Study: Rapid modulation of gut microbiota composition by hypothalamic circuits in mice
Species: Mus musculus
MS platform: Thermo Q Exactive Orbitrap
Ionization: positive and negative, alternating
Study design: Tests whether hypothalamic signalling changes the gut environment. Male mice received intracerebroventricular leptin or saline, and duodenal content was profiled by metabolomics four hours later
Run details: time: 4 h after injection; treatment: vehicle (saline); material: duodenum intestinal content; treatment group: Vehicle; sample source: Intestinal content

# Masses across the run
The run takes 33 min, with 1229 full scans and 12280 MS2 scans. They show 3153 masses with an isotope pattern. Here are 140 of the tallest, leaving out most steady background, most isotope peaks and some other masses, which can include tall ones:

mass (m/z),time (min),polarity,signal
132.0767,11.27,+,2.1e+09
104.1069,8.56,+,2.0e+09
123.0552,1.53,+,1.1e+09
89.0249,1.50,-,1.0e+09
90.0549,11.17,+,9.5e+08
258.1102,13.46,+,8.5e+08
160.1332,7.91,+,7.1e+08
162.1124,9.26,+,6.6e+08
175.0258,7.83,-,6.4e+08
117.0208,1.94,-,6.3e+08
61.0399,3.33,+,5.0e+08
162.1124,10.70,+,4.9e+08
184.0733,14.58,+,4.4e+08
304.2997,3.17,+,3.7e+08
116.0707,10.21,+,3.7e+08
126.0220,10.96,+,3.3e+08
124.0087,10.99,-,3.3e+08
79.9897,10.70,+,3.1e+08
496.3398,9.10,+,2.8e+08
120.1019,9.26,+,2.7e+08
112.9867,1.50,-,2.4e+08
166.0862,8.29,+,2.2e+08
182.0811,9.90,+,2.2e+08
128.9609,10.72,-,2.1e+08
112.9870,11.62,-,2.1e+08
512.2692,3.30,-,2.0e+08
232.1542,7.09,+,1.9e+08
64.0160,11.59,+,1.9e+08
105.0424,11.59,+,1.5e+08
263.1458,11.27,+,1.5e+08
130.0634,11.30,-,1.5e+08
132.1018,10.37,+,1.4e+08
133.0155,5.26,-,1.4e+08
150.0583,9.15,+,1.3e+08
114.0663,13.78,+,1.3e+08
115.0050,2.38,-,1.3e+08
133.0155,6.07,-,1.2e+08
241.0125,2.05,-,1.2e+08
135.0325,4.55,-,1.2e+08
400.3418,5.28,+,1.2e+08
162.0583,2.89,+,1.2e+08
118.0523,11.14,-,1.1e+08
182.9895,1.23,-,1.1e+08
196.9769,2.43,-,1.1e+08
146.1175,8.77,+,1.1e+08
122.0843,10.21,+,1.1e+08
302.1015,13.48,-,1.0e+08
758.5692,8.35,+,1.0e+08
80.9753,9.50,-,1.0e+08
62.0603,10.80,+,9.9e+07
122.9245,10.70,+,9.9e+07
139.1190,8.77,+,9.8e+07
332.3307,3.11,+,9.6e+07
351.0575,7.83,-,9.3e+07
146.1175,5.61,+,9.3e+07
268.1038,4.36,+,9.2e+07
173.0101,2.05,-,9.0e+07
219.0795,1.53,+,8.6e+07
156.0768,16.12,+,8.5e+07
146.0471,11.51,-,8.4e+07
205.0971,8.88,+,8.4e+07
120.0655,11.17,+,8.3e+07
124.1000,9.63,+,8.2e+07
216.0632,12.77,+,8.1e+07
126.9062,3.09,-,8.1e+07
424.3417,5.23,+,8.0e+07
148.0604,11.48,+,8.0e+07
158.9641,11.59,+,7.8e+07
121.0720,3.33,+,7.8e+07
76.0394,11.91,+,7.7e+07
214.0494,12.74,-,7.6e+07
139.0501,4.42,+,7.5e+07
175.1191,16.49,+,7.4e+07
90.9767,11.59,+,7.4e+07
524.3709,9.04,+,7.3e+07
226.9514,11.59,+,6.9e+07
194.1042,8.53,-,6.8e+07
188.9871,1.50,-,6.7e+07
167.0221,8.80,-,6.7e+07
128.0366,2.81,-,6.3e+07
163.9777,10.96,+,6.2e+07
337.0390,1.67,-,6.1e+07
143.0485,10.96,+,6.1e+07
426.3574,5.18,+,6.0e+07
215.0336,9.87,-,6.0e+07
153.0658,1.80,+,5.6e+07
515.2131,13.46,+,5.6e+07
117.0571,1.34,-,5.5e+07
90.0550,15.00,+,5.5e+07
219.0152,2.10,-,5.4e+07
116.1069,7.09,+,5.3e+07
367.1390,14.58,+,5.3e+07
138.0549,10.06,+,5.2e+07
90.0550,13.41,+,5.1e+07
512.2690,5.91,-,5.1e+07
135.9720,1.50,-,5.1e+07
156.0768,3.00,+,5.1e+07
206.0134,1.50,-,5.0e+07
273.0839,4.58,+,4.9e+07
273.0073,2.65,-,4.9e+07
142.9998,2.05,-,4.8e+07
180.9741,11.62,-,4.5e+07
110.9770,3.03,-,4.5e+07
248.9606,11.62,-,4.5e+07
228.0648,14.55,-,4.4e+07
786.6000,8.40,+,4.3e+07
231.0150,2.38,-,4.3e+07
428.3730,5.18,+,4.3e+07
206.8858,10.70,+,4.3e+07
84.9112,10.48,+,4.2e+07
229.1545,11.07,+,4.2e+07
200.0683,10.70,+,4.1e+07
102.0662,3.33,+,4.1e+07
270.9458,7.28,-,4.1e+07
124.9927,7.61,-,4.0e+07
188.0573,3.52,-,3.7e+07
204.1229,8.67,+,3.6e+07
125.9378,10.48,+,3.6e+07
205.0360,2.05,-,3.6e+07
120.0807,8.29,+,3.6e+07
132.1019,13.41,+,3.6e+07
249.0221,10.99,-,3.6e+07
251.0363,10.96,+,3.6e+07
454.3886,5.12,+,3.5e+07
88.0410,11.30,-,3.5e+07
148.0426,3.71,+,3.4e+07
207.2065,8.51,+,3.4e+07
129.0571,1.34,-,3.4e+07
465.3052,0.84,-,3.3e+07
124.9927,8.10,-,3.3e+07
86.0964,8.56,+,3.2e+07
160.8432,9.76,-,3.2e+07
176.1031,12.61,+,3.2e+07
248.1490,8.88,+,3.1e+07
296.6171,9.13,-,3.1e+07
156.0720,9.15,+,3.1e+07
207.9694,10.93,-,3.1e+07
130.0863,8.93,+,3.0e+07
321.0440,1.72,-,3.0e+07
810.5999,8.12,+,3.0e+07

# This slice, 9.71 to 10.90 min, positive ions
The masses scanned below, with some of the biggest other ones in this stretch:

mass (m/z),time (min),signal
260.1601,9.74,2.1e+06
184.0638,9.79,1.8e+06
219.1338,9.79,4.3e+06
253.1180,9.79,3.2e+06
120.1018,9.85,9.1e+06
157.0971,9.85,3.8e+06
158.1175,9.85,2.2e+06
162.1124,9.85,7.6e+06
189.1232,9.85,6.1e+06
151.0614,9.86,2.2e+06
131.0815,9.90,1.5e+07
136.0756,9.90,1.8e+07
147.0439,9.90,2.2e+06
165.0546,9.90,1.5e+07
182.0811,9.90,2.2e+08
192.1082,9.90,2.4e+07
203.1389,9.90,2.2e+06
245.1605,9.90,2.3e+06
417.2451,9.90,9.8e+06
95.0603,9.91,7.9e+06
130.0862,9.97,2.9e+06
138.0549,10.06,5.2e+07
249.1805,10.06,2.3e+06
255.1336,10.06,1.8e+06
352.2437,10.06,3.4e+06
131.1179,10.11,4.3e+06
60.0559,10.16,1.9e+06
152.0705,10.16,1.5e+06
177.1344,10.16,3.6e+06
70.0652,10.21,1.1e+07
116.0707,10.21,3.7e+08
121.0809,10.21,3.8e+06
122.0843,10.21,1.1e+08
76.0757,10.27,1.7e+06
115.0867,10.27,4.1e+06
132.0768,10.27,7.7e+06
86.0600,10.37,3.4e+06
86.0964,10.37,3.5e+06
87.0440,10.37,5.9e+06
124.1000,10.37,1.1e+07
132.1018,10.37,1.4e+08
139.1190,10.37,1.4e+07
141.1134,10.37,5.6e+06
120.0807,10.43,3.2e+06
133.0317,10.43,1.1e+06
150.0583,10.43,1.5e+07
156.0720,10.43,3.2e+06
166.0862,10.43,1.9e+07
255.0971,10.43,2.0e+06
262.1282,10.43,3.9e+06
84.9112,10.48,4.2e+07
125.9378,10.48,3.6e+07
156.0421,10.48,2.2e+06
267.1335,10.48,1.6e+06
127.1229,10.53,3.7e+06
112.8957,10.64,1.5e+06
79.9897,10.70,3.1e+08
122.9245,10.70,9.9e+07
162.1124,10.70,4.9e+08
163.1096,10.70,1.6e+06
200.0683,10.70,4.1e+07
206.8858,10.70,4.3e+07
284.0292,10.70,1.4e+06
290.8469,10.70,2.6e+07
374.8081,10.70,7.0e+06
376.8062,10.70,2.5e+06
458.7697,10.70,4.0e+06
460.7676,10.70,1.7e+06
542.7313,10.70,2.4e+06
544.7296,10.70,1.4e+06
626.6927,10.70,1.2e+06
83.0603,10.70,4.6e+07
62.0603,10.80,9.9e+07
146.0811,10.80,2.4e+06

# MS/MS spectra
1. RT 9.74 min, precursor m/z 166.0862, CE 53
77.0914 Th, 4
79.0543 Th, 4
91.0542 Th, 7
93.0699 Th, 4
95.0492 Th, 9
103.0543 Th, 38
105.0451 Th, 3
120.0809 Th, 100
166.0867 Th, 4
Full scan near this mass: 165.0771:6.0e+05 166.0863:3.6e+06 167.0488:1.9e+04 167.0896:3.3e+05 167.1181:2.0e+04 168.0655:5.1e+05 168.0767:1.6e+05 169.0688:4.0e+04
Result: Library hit: Phenylalanine; C9H11NO2; [M+H]+; NC(Cc1ccccc1)C(=O)O. Regioisomers cannot be ruled out by MS2.

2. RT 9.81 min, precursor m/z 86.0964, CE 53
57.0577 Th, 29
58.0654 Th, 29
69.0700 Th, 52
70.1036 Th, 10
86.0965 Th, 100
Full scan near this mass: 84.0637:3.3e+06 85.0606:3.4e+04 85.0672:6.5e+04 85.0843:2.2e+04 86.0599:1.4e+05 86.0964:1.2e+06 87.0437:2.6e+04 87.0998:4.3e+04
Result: Likely formula C5H11N ([M+H]+, ion C5H12N+).

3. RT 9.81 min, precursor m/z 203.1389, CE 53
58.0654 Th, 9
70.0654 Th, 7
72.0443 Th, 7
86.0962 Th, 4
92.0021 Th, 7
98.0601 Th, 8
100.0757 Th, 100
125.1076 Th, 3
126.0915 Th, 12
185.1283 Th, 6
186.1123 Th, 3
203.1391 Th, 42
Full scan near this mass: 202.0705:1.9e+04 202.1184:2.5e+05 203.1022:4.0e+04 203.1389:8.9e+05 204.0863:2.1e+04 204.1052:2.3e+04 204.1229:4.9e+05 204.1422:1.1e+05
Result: Tentatively N-Acetylisoputreanine, CC(=O)NCCCNCCCC(=O)O (C9H18N2O3, [M+H]+). Likely class: Carboxylic acids and derivatives.
Possible structures for C9H18N2O3 [M+H]+ (probability): N-Acetylisoputreanine, CC(=O)NCCCNCCCC(=O)O 0.67 | something else 0.33

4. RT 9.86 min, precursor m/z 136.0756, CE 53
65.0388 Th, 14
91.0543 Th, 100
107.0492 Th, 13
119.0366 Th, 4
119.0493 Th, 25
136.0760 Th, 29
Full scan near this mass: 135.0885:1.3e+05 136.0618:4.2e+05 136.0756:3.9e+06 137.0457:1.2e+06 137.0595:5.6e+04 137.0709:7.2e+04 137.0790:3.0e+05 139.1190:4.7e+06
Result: Composition C8H10NO+; not identified further. Likely class: Phenols. Possibly formed in the source.

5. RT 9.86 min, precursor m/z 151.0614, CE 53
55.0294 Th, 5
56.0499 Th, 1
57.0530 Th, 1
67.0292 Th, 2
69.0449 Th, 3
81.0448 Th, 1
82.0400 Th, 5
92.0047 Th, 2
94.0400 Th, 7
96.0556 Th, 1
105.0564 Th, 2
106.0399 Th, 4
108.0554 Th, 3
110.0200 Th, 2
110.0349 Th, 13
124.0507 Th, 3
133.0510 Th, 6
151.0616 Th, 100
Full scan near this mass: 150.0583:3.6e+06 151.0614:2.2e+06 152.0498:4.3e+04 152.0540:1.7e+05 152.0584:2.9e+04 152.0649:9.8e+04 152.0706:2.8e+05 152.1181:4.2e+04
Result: Composition C6H7N4O+; not identified further.

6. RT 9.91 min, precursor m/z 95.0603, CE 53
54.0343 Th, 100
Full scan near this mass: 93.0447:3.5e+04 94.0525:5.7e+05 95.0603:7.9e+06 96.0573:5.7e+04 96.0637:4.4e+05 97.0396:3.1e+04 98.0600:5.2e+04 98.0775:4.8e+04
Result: Composition C5H7N2+; not identified further.

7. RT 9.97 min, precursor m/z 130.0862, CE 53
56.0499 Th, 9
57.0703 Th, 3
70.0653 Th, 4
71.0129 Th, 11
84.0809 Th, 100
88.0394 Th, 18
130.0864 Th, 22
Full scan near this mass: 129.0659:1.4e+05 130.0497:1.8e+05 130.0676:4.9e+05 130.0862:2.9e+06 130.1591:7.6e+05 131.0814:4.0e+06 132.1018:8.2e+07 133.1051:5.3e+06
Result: Likely formula C6H11NO2 ([M+H]+, ion C6H12NO2+).
Possible structures for C6H11NO2 [M+H]+ (probability): Pipecolic acid, O=C(O)C1CCCCN1 0.34 | 2-iminohexanoic acid, CCCCC(=N)C(=O)O 0.04 | something else 0.62

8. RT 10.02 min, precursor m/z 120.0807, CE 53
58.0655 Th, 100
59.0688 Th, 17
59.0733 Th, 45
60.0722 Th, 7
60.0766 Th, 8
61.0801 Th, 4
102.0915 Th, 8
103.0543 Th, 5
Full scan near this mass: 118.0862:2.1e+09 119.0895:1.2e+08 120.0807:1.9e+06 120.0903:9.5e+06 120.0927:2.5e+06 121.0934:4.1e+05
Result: This mass peaks at the same time as that of scan 1, which has this ion among its fragments, so it may be a piece broken off in the ion source. Without that clue: Composition C8H10N+; not identified further. The spectrum may be mixed.

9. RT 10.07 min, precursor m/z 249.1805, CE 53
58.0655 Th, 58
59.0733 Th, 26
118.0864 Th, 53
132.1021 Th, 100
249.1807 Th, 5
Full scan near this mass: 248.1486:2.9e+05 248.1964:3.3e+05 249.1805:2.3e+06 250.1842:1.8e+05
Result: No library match. Ranked ion formulas (unconfirmed): C11H25N2O4+ 0.74. Small ions: 132.1021 C6H14NO2+, 118.0864 C5H12NO2+, 58.0655 C3H8N+.

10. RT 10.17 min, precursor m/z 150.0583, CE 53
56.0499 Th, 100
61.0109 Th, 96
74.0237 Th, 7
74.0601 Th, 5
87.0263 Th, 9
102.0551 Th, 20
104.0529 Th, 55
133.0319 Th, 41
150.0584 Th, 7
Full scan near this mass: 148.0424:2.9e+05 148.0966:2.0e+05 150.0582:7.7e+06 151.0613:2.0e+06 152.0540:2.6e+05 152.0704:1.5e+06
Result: Methionine, C5H11NO2S, [M+H]+, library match (level 2). SMILES CSCCC(N)C(=O)O

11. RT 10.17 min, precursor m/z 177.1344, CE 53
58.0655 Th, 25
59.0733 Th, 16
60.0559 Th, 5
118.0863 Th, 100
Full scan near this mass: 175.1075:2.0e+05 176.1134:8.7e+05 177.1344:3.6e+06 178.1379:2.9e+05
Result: Tentative composition C6H17N4O2+.

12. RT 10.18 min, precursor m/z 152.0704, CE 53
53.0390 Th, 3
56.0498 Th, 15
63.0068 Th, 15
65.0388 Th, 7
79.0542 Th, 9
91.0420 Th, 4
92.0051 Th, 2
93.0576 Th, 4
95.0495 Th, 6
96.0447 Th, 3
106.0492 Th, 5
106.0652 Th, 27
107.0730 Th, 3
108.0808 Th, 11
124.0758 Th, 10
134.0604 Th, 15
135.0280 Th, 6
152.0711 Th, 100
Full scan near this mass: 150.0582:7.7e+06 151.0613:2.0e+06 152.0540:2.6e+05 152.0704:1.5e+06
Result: Likely formula C8H9NO2 ([M+H]+, ion C8H10NO2+). A better scan would help confirm this.
Possible structures for C8H9NO2 [M+H]+ (probability): 2,6-dimethylpyridine-3-carboxylic acid, Cc1ccc(C(=O)O)c(C)n1 0.30 | something else 0.70

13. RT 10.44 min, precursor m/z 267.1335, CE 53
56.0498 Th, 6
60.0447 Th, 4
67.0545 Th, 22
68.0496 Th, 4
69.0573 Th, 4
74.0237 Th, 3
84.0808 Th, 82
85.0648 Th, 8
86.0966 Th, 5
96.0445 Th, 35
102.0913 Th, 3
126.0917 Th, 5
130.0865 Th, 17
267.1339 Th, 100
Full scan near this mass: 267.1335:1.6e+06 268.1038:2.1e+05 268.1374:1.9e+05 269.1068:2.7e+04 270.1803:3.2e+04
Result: Likely formula C13H18N2O4 ([M+H]+, ion C13H19N2O4+). Likely class: Carboxylic acids and derivatives.
Possible structures for C13H18N2O4 [M+H]+ (probability): CC(=O)NC(CCCCn1ccc(=O)cc1)C(=O)O (in silico) 0.12 | CC(=O)NC(CCCC[n+]1cccc(O)c1)C(=O)[O-] (in silico) 0.03 | something else 0.85

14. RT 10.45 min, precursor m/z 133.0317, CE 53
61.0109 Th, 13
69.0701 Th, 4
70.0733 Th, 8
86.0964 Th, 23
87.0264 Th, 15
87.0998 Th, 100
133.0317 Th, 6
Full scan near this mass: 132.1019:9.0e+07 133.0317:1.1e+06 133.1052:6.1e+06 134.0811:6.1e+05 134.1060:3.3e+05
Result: This mass peaks at the same time as that of scan 10, and together they fit one molecule, C5H11NO2S, as [M+H]+ there and [M+H-NH3]+ here. From this scan alone: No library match. No formula scored well. The spectrum may be mixed.

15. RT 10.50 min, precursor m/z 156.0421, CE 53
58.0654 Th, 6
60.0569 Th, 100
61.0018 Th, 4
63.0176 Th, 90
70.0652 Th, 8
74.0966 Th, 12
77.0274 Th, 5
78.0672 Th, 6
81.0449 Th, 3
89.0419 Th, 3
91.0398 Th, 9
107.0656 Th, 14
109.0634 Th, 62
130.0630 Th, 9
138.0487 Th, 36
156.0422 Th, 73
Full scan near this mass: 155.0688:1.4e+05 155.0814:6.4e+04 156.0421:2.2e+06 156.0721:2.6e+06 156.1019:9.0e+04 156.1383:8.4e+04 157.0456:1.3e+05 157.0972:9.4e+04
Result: Composition C5H11KNO2+; not identified further. This ion alone may not settle the call. Much of the strong signal is not assigned to this ion. The spectrum may be mixed.

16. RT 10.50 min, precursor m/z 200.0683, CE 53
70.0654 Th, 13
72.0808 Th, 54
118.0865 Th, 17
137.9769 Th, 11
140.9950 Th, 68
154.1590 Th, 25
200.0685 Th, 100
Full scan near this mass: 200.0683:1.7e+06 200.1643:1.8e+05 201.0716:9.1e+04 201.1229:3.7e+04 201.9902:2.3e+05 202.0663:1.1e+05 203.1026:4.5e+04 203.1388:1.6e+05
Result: Likely formula C7H15NO3 ([M+K]+, ion C7H15KNO3+). Likely class: Organonitrogen compounds. This ion alone may not settle the call.

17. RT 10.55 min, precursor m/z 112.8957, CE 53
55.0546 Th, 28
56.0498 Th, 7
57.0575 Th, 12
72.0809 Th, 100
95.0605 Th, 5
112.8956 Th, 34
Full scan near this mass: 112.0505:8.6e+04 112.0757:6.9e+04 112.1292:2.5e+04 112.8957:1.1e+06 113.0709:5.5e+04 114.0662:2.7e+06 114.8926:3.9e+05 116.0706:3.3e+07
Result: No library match. No formula scored well.

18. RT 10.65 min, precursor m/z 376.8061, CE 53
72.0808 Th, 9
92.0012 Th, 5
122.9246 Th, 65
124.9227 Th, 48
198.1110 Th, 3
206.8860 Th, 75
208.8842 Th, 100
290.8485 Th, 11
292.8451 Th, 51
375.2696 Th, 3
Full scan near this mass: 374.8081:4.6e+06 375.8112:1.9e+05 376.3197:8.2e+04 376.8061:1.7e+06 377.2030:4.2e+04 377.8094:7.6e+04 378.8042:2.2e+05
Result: Reads as inorganic or metal-containing ion.

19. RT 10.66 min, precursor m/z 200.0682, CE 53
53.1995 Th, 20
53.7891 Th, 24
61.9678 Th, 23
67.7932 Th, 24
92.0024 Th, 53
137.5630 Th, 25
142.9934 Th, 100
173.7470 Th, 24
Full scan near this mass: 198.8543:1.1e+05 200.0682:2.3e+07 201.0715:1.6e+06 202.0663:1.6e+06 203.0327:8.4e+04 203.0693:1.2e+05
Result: Composition C7H15KNO3+; not identified further. This ion alone may not settle the call. Much of the strong signal is not assigned to this ion.

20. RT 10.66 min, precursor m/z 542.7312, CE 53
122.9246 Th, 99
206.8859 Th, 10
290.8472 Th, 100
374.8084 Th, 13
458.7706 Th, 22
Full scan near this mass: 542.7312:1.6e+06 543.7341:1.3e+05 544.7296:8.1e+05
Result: Reads as inorganic or metal-containing ion.

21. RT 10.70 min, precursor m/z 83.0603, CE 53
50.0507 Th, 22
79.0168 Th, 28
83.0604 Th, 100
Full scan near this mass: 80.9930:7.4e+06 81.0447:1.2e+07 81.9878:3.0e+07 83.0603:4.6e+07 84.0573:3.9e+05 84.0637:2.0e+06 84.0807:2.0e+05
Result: Composition C4H7N2+; not identified further. A better scan would help confirm this.

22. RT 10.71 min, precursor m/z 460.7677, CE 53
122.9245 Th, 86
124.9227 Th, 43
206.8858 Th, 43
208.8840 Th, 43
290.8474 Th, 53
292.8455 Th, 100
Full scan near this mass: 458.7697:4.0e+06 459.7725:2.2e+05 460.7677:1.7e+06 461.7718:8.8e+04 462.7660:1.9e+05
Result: Reads as inorganic or metal-containing ion.

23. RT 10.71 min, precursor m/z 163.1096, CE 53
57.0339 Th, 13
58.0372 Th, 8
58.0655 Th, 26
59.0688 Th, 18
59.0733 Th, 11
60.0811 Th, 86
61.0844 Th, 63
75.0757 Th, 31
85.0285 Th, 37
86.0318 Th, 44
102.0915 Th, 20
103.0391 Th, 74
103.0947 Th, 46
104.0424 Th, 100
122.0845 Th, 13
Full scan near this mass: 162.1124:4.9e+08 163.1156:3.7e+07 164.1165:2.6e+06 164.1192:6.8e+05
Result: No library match. No formula scored well. Small ions: 103.0391 C4H7O3+, 102.0915 C5H12NO+, 60.0811 C3H10N+, 58.0655 C3H8N+, 57.0339 C3H5O+. The spectrum may be mixed.

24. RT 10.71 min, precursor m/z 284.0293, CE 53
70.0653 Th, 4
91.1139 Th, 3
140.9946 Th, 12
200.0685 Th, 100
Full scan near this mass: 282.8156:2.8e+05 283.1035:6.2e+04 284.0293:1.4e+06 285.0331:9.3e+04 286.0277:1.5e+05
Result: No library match. Ranked ion formulas (unconfirmed): C9H12NNaO6P+ 0.58. The first would be C9H12NO6P as [M+Na]+.

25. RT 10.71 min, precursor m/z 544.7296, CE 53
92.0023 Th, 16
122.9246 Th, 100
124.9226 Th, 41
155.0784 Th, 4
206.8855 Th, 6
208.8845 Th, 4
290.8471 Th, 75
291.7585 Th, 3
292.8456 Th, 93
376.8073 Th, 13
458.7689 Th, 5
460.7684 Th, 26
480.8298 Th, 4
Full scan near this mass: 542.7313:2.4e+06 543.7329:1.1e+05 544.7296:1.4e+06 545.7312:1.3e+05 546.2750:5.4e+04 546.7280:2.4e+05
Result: Reads as inorganic or metal-containing ion.

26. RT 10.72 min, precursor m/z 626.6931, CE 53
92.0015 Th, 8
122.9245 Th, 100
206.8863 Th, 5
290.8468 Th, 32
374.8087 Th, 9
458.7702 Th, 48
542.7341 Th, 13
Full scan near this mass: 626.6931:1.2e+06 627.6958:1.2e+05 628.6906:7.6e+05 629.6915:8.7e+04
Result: Reads as inorganic or metal-containing ion.

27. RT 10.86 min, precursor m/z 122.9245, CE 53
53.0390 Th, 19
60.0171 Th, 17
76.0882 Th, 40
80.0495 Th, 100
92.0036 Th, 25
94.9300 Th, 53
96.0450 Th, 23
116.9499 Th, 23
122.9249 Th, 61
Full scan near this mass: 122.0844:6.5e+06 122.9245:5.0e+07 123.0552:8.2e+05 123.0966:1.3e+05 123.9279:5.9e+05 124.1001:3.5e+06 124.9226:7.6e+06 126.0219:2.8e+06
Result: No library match. No formula scored well. Precursor loses CO to 94.9300.

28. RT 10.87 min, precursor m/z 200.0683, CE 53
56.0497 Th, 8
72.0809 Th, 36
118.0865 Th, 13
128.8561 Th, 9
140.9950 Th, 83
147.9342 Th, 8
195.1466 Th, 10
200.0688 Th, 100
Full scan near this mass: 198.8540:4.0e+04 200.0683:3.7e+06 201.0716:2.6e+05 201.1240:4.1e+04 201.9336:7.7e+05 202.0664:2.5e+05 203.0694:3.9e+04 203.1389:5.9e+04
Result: Likely formula C7H15NO3 ([M+K]+, ion C7H15KNO3+). Likely class: Organonitrogen compounds. This ion alone may not settle the call.

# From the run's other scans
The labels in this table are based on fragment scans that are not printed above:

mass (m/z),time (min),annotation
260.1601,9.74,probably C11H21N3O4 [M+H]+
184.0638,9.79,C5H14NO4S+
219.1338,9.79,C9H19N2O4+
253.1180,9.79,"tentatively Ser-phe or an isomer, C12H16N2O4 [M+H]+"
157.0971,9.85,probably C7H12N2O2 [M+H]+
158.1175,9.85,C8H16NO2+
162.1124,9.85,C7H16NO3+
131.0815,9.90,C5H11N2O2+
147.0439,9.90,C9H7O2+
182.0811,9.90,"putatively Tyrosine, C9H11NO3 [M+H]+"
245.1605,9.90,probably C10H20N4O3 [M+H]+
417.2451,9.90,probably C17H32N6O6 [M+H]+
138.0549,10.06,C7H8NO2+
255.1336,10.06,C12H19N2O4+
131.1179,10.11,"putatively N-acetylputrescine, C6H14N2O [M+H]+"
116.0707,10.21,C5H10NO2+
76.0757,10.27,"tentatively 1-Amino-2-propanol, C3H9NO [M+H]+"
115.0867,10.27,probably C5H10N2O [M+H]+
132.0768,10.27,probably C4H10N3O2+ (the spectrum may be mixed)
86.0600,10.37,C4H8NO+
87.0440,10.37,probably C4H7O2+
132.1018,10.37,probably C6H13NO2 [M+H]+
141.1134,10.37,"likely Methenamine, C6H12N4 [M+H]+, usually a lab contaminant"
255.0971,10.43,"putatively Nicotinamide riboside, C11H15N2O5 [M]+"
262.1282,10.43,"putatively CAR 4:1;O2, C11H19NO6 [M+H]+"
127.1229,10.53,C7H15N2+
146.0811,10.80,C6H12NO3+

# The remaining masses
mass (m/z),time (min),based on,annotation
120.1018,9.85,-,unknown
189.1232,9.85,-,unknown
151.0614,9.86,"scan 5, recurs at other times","C6H7N4O+ (perhaps background, or a peak's tail)"
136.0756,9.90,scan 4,C8H10NO+
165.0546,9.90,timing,probably [M+H-NH3]+ of the molecule that gives 182.0811 (putatively Tyrosine)
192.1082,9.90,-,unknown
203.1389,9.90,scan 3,"tentatively N-Acetylisoputreanine, C9H18N2O3 [M+H]+"
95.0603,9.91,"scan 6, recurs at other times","C5H7N2+ (perhaps background, or a peak's tail)"
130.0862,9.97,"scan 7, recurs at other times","probably C6H11NO2 [M+H]+ (perhaps background, or a peak's tail)"
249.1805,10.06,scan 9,unknown
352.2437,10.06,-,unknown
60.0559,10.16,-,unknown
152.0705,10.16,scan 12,probably C8H9NO2 [M+H]+
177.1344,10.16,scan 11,tentatively C6H17N4O2+
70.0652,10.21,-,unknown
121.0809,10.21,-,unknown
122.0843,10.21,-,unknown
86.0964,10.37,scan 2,probably C5H11N [M+H]+
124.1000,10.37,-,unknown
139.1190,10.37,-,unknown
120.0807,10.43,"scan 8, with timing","C8H10N+, probably an in-source fragment of the molecule that gives 166.0862 (putatively Phenylalanine)"
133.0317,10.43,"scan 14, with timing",probably [M+H-NH3]+ of the molecule that gives 150.0583 (putatively Methionine)
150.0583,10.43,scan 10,"putatively Methionine, C5H11NO2S [M+H]+"
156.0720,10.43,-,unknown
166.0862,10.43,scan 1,"putatively Phenylalanine, C9H11NO2 [M+H]+"
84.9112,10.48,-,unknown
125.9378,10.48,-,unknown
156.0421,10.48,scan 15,probably C5H11KNO2+ (the spectrum may be mixed)
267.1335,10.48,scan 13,probably C13H18N2O4 [M+H]+
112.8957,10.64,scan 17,unknown
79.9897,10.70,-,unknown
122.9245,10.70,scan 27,unknown
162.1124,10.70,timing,probably [M+H]+ of the molecule that gives 200.0683 (C7H15NO3)
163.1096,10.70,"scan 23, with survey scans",probably an isotope peak of 162.1124
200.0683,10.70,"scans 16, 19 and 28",probably C7H15NO3 [M+K]+
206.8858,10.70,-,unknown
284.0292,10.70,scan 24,unknown
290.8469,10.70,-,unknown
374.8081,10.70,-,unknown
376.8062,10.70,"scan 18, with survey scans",probably an isotope peak of 374.8081
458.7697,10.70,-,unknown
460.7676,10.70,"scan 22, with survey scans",probably an isotope peak of 458.7697
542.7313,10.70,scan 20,probably an inorganic or metal-containing ion
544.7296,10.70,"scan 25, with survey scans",probably an isotope peak of 542.7313
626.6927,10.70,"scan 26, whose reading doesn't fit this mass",unknown
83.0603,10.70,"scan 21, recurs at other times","probably C4H7N2+ (perhaps background, or a peak's tail)"
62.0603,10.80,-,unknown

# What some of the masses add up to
- At 9.90 min, 2 masses probably come from one molecule, putatively Tyrosine (C9H11NO3): 182.0811 [M+H]+ and 165.0546 [M+H-NH3]+.
- At 10.43 min, 2 masses probably come from one molecule, putatively Phenylalanine (C9H11NO2): 166.0862 [M+H]+ and 120.0807 fragment.
- At 10.43 min, 2 masses probably come from one molecule, putatively Methionine (C5H11NO2S): 150.0583 [M+H]+ and 133.0317 [M+H-NH3]+.
- At 10.70 min, 2 masses probably come from one molecule, C7H15NO3: 200.0683 [M+K]+ and 162.1124 [M+H]+.